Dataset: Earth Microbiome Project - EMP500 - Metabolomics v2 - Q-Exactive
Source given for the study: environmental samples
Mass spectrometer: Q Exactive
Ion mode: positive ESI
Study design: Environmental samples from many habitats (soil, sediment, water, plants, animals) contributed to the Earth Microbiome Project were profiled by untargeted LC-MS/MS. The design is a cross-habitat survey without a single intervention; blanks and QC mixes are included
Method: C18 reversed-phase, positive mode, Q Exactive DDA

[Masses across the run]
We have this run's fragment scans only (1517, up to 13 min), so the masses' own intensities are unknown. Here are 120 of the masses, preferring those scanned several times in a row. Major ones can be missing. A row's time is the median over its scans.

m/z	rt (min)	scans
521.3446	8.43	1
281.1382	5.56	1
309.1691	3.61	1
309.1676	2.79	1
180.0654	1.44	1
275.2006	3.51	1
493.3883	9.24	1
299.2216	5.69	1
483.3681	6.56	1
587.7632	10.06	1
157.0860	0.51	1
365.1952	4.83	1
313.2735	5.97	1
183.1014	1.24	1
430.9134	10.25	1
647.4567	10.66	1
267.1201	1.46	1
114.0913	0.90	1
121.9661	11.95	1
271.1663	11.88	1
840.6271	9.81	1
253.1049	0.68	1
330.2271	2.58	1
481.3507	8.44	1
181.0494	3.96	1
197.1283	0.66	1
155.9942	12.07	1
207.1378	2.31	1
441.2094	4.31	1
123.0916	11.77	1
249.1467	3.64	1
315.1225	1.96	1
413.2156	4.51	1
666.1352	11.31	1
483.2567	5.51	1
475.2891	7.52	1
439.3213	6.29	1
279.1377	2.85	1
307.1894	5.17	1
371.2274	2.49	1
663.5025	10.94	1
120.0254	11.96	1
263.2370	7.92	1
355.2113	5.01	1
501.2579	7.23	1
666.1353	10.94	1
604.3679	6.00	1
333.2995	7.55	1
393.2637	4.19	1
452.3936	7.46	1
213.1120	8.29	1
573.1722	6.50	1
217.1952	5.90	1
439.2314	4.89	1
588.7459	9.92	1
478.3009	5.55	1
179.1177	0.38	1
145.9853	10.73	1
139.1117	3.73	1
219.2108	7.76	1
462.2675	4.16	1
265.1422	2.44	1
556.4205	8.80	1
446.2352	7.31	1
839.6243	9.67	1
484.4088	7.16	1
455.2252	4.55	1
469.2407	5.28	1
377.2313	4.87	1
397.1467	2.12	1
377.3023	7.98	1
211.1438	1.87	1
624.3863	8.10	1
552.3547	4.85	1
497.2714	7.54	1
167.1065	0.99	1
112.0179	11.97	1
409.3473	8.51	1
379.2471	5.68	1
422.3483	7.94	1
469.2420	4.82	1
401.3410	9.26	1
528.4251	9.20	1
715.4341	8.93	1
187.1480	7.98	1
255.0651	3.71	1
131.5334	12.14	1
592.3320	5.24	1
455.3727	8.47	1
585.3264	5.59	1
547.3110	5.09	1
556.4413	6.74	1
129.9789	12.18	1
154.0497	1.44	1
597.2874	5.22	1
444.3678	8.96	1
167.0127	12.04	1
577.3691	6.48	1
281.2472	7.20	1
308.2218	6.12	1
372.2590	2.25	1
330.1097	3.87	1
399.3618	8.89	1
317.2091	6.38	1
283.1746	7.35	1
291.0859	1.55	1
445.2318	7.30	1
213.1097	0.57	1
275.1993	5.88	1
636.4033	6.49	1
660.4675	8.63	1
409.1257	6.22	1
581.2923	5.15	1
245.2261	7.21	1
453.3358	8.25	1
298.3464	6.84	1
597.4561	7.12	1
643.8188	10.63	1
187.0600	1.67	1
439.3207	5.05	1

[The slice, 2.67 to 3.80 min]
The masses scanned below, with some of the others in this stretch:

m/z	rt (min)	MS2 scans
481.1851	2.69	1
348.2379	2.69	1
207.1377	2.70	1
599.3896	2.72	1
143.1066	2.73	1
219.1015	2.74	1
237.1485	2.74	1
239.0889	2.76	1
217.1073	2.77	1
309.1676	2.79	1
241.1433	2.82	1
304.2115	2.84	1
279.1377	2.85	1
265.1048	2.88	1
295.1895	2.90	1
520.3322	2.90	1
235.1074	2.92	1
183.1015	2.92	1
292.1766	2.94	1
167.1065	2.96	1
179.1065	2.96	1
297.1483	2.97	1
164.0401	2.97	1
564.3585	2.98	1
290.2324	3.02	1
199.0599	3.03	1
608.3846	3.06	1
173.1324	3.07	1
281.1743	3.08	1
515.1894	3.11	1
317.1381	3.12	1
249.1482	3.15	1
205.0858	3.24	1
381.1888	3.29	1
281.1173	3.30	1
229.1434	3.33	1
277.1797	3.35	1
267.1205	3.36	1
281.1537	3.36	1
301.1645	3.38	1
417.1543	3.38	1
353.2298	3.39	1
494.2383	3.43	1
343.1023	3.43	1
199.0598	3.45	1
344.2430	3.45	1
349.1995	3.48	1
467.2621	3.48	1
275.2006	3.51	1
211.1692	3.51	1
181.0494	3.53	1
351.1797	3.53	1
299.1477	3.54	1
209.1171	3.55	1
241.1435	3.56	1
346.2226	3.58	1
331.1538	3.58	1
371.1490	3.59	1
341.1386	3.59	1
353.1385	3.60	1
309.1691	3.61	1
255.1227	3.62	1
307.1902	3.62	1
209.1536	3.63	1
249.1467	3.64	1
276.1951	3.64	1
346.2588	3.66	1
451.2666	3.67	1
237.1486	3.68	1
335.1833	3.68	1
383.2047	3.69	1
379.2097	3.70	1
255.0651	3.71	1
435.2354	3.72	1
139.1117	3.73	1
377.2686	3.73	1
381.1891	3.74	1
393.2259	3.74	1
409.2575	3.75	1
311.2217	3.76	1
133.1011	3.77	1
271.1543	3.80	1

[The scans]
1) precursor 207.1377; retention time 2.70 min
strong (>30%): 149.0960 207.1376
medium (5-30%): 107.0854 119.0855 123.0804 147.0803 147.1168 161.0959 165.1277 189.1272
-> Likely formula C13H18O2 ([M+H]+, ion C13H19O2+). Confidence 0.78.
Candidates for C13H18O2 [M+H]+, with the chance of each: 4-Oxo-b-ionone, CC(=O)C=CC1=C(C)C(=O)CCC1(C)C: 0.07 | CC1=CCC2(O1)C(C)=CC(=O)CC2(C)C: 0.06 | 3,5,5-trimethyl-4-[(E)-3-oxobut-1-enyl]cyclohex-3-en-1-one, CC(=O)C=CC1=C(C)CC(=O)CC1(C)C: 0.05 | none of these: 0.82
Assigned peaks: 207.1376 C13H19O2+ precursor | 189.1272 C13H17O+ (loss of H2O) | 165.1277 C11H17O+ (loss of C2H2O) | 161.0959 C11H13O+ (loss of C2H6O) | 149.0960 C10H13O+ (loss of C3H6O) | 147.1168 C11H15+ (loss of C2H4O2) | 147.0803 C10H11O+ (loss of C3H8O) | 123.0804 C8H11O+ (loss of C5H8O) | 119.0855 C9H11+ (loss of C4H8O2) | 107.0854 C8H11+ (loss of C5H8O2)

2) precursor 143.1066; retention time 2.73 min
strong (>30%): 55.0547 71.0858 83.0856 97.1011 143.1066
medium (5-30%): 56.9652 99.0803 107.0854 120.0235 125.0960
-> Composition C8H15O2+; not identified further. Confidence 1.00.
Candidates, with the chance of each: Octane-2,3-dione, CCCCCC(=O)C(C)=O as [M+H]+: 0.08 | 3,5-dihydroxyoctanal, CCCC(O)CC(O)CC=O as [M+H-H2O]+: 0.05 | 1,2-dihydroxyoctan-3-one, CCCCCC(=O)C(O)CO as [M+H-H2O]+: 0.03 | none of these: 0.84
Assigned peaks: 143.1066 C8H15O2+ precursor | 125.0960 C8H13O+ (loss of H2O) | 107.0854 C8H11+ (loss of 2 H2O) | 99.0803 C6H11O+ (loss of C2H4O) | 97.1011 C7H13+ (loss of CH2O2) | 83.0856 C6H11+ (loss of C2H4O2) | 71.0858 C5H11+ (loss of C3H4O2) | 55.0547 C4H7+ (loss of C4H8O2)

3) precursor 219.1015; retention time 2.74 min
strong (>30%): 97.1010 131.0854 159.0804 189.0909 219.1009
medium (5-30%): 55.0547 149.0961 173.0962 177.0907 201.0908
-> Composition C13H15O3+; not identified further. Confidence 1.00.
Assigned peaks: 219.1009 C13H15O3+ precursor | 201.0908 C13H13O2+ (loss of H2O) | 189.0909 C12H13O2+ (loss of CH2O) | 177.0907 C11H13O2+ (loss of C2H2O) | 173.0962 C12H13O+ (loss of CH2O2) | 159.0804 C11H11O+ (loss of C2H4O2) | 149.0961 C10H13O+ (loss of C3H2O2) | 131.0854 C10H11+ (loss of C3H4O3) | 55.0547 C4H7+ (loss of C9H8O3)

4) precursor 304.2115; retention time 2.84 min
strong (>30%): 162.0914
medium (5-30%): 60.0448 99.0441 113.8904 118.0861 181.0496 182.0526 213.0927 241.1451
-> Probably CAR 8:0;O, C15H29NO5, as [M+H]+. A better scan would help confirm this. Confidence 0.73.
Assigned peaks: 162.0914 C10H12NO+ | 118.0861 C5H12NO2+ (loss of C10H18O3) | 99.0441 C5H7O2+ | 60.0448 C2H6NO+

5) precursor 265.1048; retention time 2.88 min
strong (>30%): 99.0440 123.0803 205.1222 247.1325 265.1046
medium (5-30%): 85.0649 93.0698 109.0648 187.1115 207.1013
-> Likely formula C12H18O5 ([M+Na]+, ion C12H18NaO5+). Confidence 0.80.
Assigned peaks: 265.1046 C12H18NaO5+ precursor | 207.1013 C12H15O3+ | 123.0803 C8H11O+ (loss of C4H7NaO4) | 109.0648 C7H9O+ (loss of C5H9NaO4) | 99.0440 C5H7O2+ (loss of C7H11NaO3) | 93.0698 C7H9+ (loss of C5H9NaO5) | 85.0649 C5H9O+ (loss of C7H9NaO4)

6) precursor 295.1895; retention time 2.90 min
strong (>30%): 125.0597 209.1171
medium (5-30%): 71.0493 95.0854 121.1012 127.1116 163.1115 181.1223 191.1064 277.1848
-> Likely formula C17H26O4 ([M+H]+, ion C17H27O4+). Confidence 0.86.
Assigned peaks: 209.1171 C12H17O3+ (loss of C5H10O) | 191.1064 C12H15O2+ (loss of C5H12O2) | 181.1223 C11H17O2+ (loss of C6H10O2) | 163.1115 C11H15O+ (loss of C6H12O3) | 127.1116 C8H15O+ (loss of C9H12O3) | 125.0597 C7H9O2+ (loss of C10H18O2) | 121.1012 C9H13+ (loss of C8H14O4) | 95.0854 C7H11+ | 71.0493 C4H7O+

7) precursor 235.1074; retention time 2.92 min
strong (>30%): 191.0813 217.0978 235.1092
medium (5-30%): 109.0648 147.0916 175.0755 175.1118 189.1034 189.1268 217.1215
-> Losses from the precursor: H2O to 217.0978. Formula candidates: C12H15N2O3+ 0.95. Top candidate: [M+H]+ of C12H14N2O3. Under C12H15N2O3+: assigned product ions: 217.0978 C12H13N2O2+, 191.0813 C10H11N2O2+, 175.0755 C11H11O2+, 147.0916 C9H11N2+, 109.0648 C7H9O+.

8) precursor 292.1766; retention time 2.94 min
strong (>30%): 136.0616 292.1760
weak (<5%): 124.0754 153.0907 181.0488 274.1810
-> Likely formula C14H21N5O2 ([M+H]+, ion C14H22N5O2+). A better scan would help confirm this. Confidence 0.82.
Assigned peaks: 292.1760 C14H22N5O2+ precursor | 136.0616 C5H6N5+ (loss of C9H16O2)

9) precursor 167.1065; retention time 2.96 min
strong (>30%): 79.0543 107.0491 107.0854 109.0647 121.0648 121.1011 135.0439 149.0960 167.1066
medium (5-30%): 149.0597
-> Composition C10H15O2+; not identified further. Confidence 1.00.
Assigned peaks: 167.1066 C10H15O2+ precursor | 149.0960 C10H13O+ (loss of H2O) | 121.1011 C9H13+ (loss of CH2O2) | 121.0648 C8H9O+ (loss of C2H6O) | 109.0647 C7H9O+ (loss of C3H6O) | 107.0854 C8H11+ (loss of C2H4O2) | 107.0491 C7H7O+ (loss of C3H8O) | 79.0543 C6H7+ (loss of C4H8O2)

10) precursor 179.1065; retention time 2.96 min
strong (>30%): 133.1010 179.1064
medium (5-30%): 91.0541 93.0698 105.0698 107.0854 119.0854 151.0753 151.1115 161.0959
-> Level 3: related to the [M+H-2H2O]+ ion of Dihydrojasmonic Acid, CCCCCC1C(=O)CCC1CC(=O)O, with +O -CH2 (+1.9793 Da). That gives C11H15O2+. The formula is firmer than the structure.
Assigned peaks: 179.1064 C11H15O2+ precursor | 161.0959 C11H13O+ (loss of H2O) | 151.1115 C10H15O+ (loss of CO) | 151.0753 C9H11O2+ (loss of C2H4) | 133.1010 C10H13+ (loss of CH2O2) | 119.0854 C9H11+ (loss of C2H4O2) | 107.0854 C8H11+ (loss of C3H4O2) | 105.0698 C8H9+ (loss of C3H6O2) | 93.0698 C7H9+ (loss of C4H6O2) | 91.0541 C7H7+ (loss of C4H8O2)

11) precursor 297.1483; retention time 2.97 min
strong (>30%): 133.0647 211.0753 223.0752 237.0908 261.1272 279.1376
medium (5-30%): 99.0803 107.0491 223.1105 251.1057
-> Composition C19H21O3+; not identified further. Confidence 1.00.
Assigned peaks: 279.1376 C19H19O2+ (loss of H2O) | 261.1272 C19H17O+ (loss of 2 H2O) | 251.1057 C17H15O2+ (loss of C2H6O) | 237.0908 C16H13O2+ (loss of C3H8O) | 223.0752 C15H11O2+ (loss of C4H10O) | 211.0753 C14H11O2+ (loss of C5H10O) | 133.0647 C9H9O+ (loss of C10H12O2) | 107.0491 C7H7O+ (loss of C12H14O2) | 99.0803 C6H11O+ (loss of C13H10O2)

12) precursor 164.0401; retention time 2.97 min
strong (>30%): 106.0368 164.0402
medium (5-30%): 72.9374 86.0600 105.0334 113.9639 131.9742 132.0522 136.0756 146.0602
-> Unassigned.

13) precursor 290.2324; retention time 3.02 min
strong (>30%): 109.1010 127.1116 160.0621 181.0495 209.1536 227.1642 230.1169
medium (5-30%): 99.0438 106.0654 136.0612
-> Tentative composition C15H32NO4+. Confidence 0.69.
Candidates for C15H28O4 [M+NH4]+, with the chance of each: Diethyl undecanedioate, CCOC(=O)CCCCCCCCCC(=O)OCC: 0.10 | none of these: 0.90
Assigned peaks: 227.1642 C13H23O3+ | 209.1536 C13H21O2+ | 136.0612 C4H10NO4+ (loss of C11H22) | 127.1116 C8H15O+ (loss of C7H17NO3) | 109.1010 C8H13+ | 106.0654 C7H8N+ | 99.0438 C5H7O2+

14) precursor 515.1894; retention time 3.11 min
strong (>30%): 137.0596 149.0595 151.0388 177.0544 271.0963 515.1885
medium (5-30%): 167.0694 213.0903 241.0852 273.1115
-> Tentatively COc1cc(C(CO)C(=O)c2ccc(OC(CO)C(O)c3ccc(O)c(OC)c3)c(OC)c2)ccc1O or a related isomer (C27H30O10, [M+H]+). Confidence 0.50.
Candidates for C27H30O10 [M+H]+, with the chance of each: COc1cc(C(CO)C(=O)c2ccc(OC(CO)C(O)c3ccc(O)c(OC)c3)c(OC)c2)ccc1O: 0.34 | none of these: 0.66
Assigned peaks: 515.1885 C27H31O10+ precursor | 273.1115 C16H17O4+ | 271.0963 C16H15O4+ | 241.0852 C15H13O3+ | 213.0903 C14H13O2+ | 177.0544 C10H9O3+ | 167.0694 C9H11O3+ | 151.0388 C8H7O3+ | 149.0595 C9H9O2+ | 137.0596 C8H9O2+

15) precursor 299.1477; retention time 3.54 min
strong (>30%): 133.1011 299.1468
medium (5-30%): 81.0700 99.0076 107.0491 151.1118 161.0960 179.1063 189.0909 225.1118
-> Small ions: 151.1118 C10H15O+, 133.1011 C10H13+, 107.0491 C7H7O+, 99.0076 C4H3O3+, 81.0700 C6H9+. Formula candidates: C15H23O6+ 0.43. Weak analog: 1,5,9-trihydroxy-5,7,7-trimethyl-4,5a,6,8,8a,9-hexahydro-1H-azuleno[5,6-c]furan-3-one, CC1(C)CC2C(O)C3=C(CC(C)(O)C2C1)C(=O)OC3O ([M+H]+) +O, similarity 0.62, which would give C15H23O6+.

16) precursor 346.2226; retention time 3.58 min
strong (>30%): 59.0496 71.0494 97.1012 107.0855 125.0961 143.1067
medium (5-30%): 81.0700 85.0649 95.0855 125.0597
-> Likely formula C17H28O6 ([M+NH4]+, ion C17H32NO6+). Confidence 0.74.
Assigned peaks: 143.1067 C8H15O2+ | 125.0961 C8H13O+ | 125.0597 C7H9O2+ | 107.0855 C8H11+ | 97.1012 C7H13+ | 95.0855 C7H11+ | 85.0649 C5H9O+ | 81.0700 C6H9+ | 71.0494 C4H7O+ | 59.0496 C3H7O+

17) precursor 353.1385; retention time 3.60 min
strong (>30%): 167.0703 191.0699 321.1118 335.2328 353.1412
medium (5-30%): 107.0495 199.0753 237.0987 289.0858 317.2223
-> Tentative composition C21H21O5+. Confidence 0.70.
Assigned peaks: 353.1412 C21H21O5+ precursor | 321.1118 C20H17O4+ (loss of CH4O) | 289.0858 C19H13O3+ | 199.0753 C13H11O2+ (loss of C8H10O3) | 191.0699 C11H11O3+ (loss of C10H10O2) | 167.0703 C9H11O3+ (loss of C12H10O2) | 107.0495 C7H7O+

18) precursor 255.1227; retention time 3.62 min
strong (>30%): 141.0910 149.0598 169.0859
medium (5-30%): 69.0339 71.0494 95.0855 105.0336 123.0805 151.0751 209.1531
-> Likely formula C13H18O5 ([M+H]+, ion C13H19O5+). Confidence 0.86.
Assigned peaks: 169.0859 C9H13O3+ (loss of C4H6O2) | 151.0751 C9H11O2+ (loss of C4H8O3) | 149.0598 C9H9O2+ (loss of C4H10O3) | 141.0910 C8H13O2+ (loss of C5H6O3) | 123.0805 C8H11O+ (loss of C5H8O4) | 105.0336 C7H5O+ (loss of C6H14O4) | 95.0855 C7H11+ (loss of C6H8O5) | 71.0494 C4H7O+ (loss of C9H12O4) | 69.0339 C4H5O+ (loss of C9H14O4)

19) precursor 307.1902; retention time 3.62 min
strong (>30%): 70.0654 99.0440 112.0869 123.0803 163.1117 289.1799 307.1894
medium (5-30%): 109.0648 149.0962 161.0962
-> Losses from the precursor: H2O to 289.1799. Small ions: 163.1117 C11H15O+, 149.0962 C10H13O+, 123.0803 C8H11O+, 112.0869 C5H10N3+, 109.0648 C7H9O+, 99.0440 C5H7O2+, 70.0654 C4H8N+. Possible markers: 70.0654 (proline immonium).

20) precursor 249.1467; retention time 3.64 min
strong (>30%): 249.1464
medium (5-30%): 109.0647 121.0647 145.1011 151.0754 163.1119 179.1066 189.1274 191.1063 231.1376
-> Small ions: 163.1119 C11H15O+, 151.0754 C9H11O2+, 145.1011 C11H13+, 121.0647 C8H9O+, 109.0647 C7H9O+.

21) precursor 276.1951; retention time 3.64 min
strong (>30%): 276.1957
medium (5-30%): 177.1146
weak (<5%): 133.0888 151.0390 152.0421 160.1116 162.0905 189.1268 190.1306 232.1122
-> Tentative composition C17H26NO2+. Confidence 0.71.
Assigned peaks: 276.1957 C17H26NO2+ precursor | 189.1268 C13H17O+ (loss of C4H9NO) | 162.0905 C10H12NO+ (loss of C7H14O) | 160.1116 C11H14N+ (loss of C6H12O2)

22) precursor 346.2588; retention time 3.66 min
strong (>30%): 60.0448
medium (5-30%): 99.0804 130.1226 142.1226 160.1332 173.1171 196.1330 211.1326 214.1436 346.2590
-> Likely formula C18H35NO5 ([M+H]+, ion C18H36NO5+). A better scan would help confirm this. Confidence 0.83.
Assigned peaks: 346.2590 C18H36NO5+ precursor | 214.1436 C11H20NO3+ (loss of C7H16O2) | 173.1171 C9H17O3+ (loss of C9H19NO2) | 160.1332 C8H18NO2+ (loss of C10H18O3) | 142.1226 C8H16NO+ | 130.1226 C7H16NO+ | 99.0804 C6H11O+ | 60.0448 C2H6NO+

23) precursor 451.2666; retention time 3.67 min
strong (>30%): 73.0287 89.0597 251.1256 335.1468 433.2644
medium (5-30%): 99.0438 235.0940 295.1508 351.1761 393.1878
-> Small ions: 99.0438 C5H7O2+, 89.0597 C4H9O2+, 73.0287 C3H5O2+. Possible markers: 89.0597 (polyethylene glycol unit).

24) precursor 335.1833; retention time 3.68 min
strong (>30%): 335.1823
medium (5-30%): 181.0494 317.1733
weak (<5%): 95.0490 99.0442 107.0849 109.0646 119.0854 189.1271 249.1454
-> Tentative composition C17H28NaO5+. Another ion of the same compound would help confirm this. Confidence 0.83.
Assigned peaks: 335.1823 C17H28NaO5+ precursor | 249.1454 C13H22NaO3+ (loss of C4H6O2) | 189.1271 C13H17O+ | 181.0494 C9H9O4+ | 119.0854 C9H11+ | 109.0646 C7H9O+ | 107.0849 C8H11+ | 99.0442 C5H7O2+ | 95.0490 C6H7O+

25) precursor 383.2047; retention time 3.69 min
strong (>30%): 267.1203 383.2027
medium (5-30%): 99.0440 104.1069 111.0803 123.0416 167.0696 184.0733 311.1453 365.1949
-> Losses from the precursor: H2O to 365.1949. Small ions: 111.0803 C7H11O+, 104.1069 C5H14NO+, 99.0440 C5H7O2+. Possible markers: 104.1069 (choline).

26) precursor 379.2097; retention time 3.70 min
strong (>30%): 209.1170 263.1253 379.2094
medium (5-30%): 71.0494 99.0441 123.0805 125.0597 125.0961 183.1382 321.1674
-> Small ions: 125.0961 C8H13O+, 125.0597 C7H9O2+, 123.0805 C8H11O+, 99.0441 C5H7O2+, 71.0494 C4H7O+.

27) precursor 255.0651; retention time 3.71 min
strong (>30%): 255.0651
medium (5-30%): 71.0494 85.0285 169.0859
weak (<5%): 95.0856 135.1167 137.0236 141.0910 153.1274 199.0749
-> Composition C15H11O4+; not identified further.

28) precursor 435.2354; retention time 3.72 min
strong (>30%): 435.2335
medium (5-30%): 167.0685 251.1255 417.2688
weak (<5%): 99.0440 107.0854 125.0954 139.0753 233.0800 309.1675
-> Small ions: 139.0753 C8H11O2+, 107.0854 C8H11+, 99.0440 C5H7O2+.

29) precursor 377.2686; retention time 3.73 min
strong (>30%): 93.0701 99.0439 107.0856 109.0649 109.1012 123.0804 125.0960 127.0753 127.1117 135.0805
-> Likely formula C23H36O4 ([M+H]+, ion C23H37O4+). A better scan would help confirm this. Confidence 0.83.
Assigned peaks: 135.0805 C9H11O+ | 127.1117 C8H15O+ | 127.0753 C7H11O2+ | 125.0960 C8H13O+ | 123.0804 C8H11O+ | 109.1012 C8H13+ | 109.0649 C7H9O+ | 107.0856 C8H11+ | 99.0439 C5H7O2+ | 93.0701 C7H9+

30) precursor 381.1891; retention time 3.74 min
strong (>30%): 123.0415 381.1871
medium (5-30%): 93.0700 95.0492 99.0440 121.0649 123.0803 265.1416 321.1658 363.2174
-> Small ions: 123.0803 C8H11O+, 121.0649 C8H9O+, 99.0440 C5H7O2+, 95.0492 C6H7O+, 93.0700 C7H9+.

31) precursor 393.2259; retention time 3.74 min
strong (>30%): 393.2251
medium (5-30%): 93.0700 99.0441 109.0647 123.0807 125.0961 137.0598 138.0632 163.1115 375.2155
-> Likely formula C20H34O6 ([M+Na]+, ion C20H34NaO6+). Confidence 0.75.
Assigned peaks: 393.2251 C20H34NaO6+ precursor | 163.1115 C11H15O+ | 137.0598 C8H9O2+ | 125.0961 C8H13O+ | 123.0807 C8H11O+ | 109.0647 C7H9O+ | 99.0441 C5H7O2+ | 93.0700 C7H9+

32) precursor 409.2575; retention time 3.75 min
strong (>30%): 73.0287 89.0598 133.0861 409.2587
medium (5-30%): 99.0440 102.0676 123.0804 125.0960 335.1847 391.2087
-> Small ions: 133.0861 C6H13O3+, 125.0960 C8H13O+, 123.0804 C8H11O+, 99.0440 C5H7O2+, 89.0598 C4H9O2+, 73.0287 C3H5O2+. Possible markers: 133.0861 (polyethylene glycol unit), 89.0598 (polyethylene glycol unit).

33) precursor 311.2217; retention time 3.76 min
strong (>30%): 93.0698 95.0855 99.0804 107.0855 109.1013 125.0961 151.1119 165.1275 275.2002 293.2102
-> Losses from the precursor: H2O to 293.2102, 2 H2O to 275.2002. Small ions: 165.1275 C11H17O+, 151.1119 C10H15O+, 125.0961 C8H13O+, 109.1013 C8H13+, 107.0855 C8H11+, 99.0804 C6H11O+, 95.0855 C7H11+, 93.0698 C7H9+.

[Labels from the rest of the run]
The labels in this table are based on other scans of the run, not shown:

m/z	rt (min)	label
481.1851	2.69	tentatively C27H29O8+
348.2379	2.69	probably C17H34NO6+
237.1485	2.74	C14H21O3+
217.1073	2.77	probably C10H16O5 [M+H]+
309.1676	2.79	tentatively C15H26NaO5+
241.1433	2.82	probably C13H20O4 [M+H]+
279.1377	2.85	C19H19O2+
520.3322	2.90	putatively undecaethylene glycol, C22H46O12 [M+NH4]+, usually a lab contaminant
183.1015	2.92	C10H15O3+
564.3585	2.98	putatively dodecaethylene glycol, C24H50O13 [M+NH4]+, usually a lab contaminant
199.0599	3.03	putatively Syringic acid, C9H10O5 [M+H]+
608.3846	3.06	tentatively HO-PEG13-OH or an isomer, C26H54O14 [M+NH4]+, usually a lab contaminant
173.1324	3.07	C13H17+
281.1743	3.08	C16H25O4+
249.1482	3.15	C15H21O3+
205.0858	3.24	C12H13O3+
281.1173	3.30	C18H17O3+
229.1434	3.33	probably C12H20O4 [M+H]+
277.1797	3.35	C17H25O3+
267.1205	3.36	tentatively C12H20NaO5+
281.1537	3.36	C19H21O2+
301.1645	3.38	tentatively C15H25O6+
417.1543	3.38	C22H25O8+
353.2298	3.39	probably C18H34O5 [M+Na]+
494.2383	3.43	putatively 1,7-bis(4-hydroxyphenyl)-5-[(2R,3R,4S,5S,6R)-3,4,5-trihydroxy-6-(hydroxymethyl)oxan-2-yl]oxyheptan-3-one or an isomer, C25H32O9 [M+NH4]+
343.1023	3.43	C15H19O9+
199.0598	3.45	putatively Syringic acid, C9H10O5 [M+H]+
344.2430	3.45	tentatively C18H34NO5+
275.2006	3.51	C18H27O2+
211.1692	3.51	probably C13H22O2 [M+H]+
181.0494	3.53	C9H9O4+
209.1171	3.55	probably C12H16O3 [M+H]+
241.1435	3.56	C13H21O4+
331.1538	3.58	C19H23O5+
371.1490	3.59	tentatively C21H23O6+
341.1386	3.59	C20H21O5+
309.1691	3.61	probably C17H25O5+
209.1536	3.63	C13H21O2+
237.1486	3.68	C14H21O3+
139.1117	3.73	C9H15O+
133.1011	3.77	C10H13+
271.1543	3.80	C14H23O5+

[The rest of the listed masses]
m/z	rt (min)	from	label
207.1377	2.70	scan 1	probably C13H18O2 [M+H]+
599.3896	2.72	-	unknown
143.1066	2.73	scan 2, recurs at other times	C8H15O2+ (perhaps background, or a peak's tail)
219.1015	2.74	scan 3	C13H15O3+
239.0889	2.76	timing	probably [M+Na]+ of the molecule that gives 217.1073 (C10H16O5)
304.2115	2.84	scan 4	likely CAR 8:0;O, C15H29NO5 [M+H]+
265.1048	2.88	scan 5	probably C12H18O5 [M+Na]+
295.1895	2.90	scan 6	probably C17H26O4 [M+H]+
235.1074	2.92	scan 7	unknown
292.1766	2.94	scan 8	probably C14H21N5O2 [M+H]+
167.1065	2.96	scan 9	C10H15O2+
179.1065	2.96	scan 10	C11H15O2+
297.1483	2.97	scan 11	C19H21O3+
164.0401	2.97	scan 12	unknown
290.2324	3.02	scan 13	tentatively C15H32NO4+
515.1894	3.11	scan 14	tentatively COc1cc(C(CO)C(=O)c2ccc(OC(CO)C(O)c3ccc(O)c(OC)c3)c(OC)c2)ccc1O or an isomer, C27H30O10 [M+H]+
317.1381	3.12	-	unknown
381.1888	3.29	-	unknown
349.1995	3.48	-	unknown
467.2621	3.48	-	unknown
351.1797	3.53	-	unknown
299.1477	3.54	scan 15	unknown
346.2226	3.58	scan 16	probably C17H28O6 [M+NH4]+
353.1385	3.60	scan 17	tentatively C21H21O5+
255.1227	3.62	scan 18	probably C13H18O5 [M+H]+
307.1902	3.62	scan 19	unknown
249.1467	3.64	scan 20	unknown
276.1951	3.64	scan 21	tentatively C17H26NO2+
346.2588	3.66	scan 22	probably C18H35NO5 [M+H]+
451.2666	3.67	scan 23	unknown
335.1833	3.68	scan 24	tentatively C17H28NaO5+
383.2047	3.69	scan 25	unknown
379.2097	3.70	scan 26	unknown
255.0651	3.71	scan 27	probably C15H11O4+
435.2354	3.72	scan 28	unknown
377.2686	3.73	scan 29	probably C23H36O4 [M+H]+
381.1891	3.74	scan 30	unknown
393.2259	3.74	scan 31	probably C20H34O6 [M+Na]+
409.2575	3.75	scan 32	unknown
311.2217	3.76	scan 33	unknown

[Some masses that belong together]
- At 2.77 min, 2 masses probably come from one molecule, C10H16O5: 217.1073 [M+H]+ and 239.0889 [M+Na]+.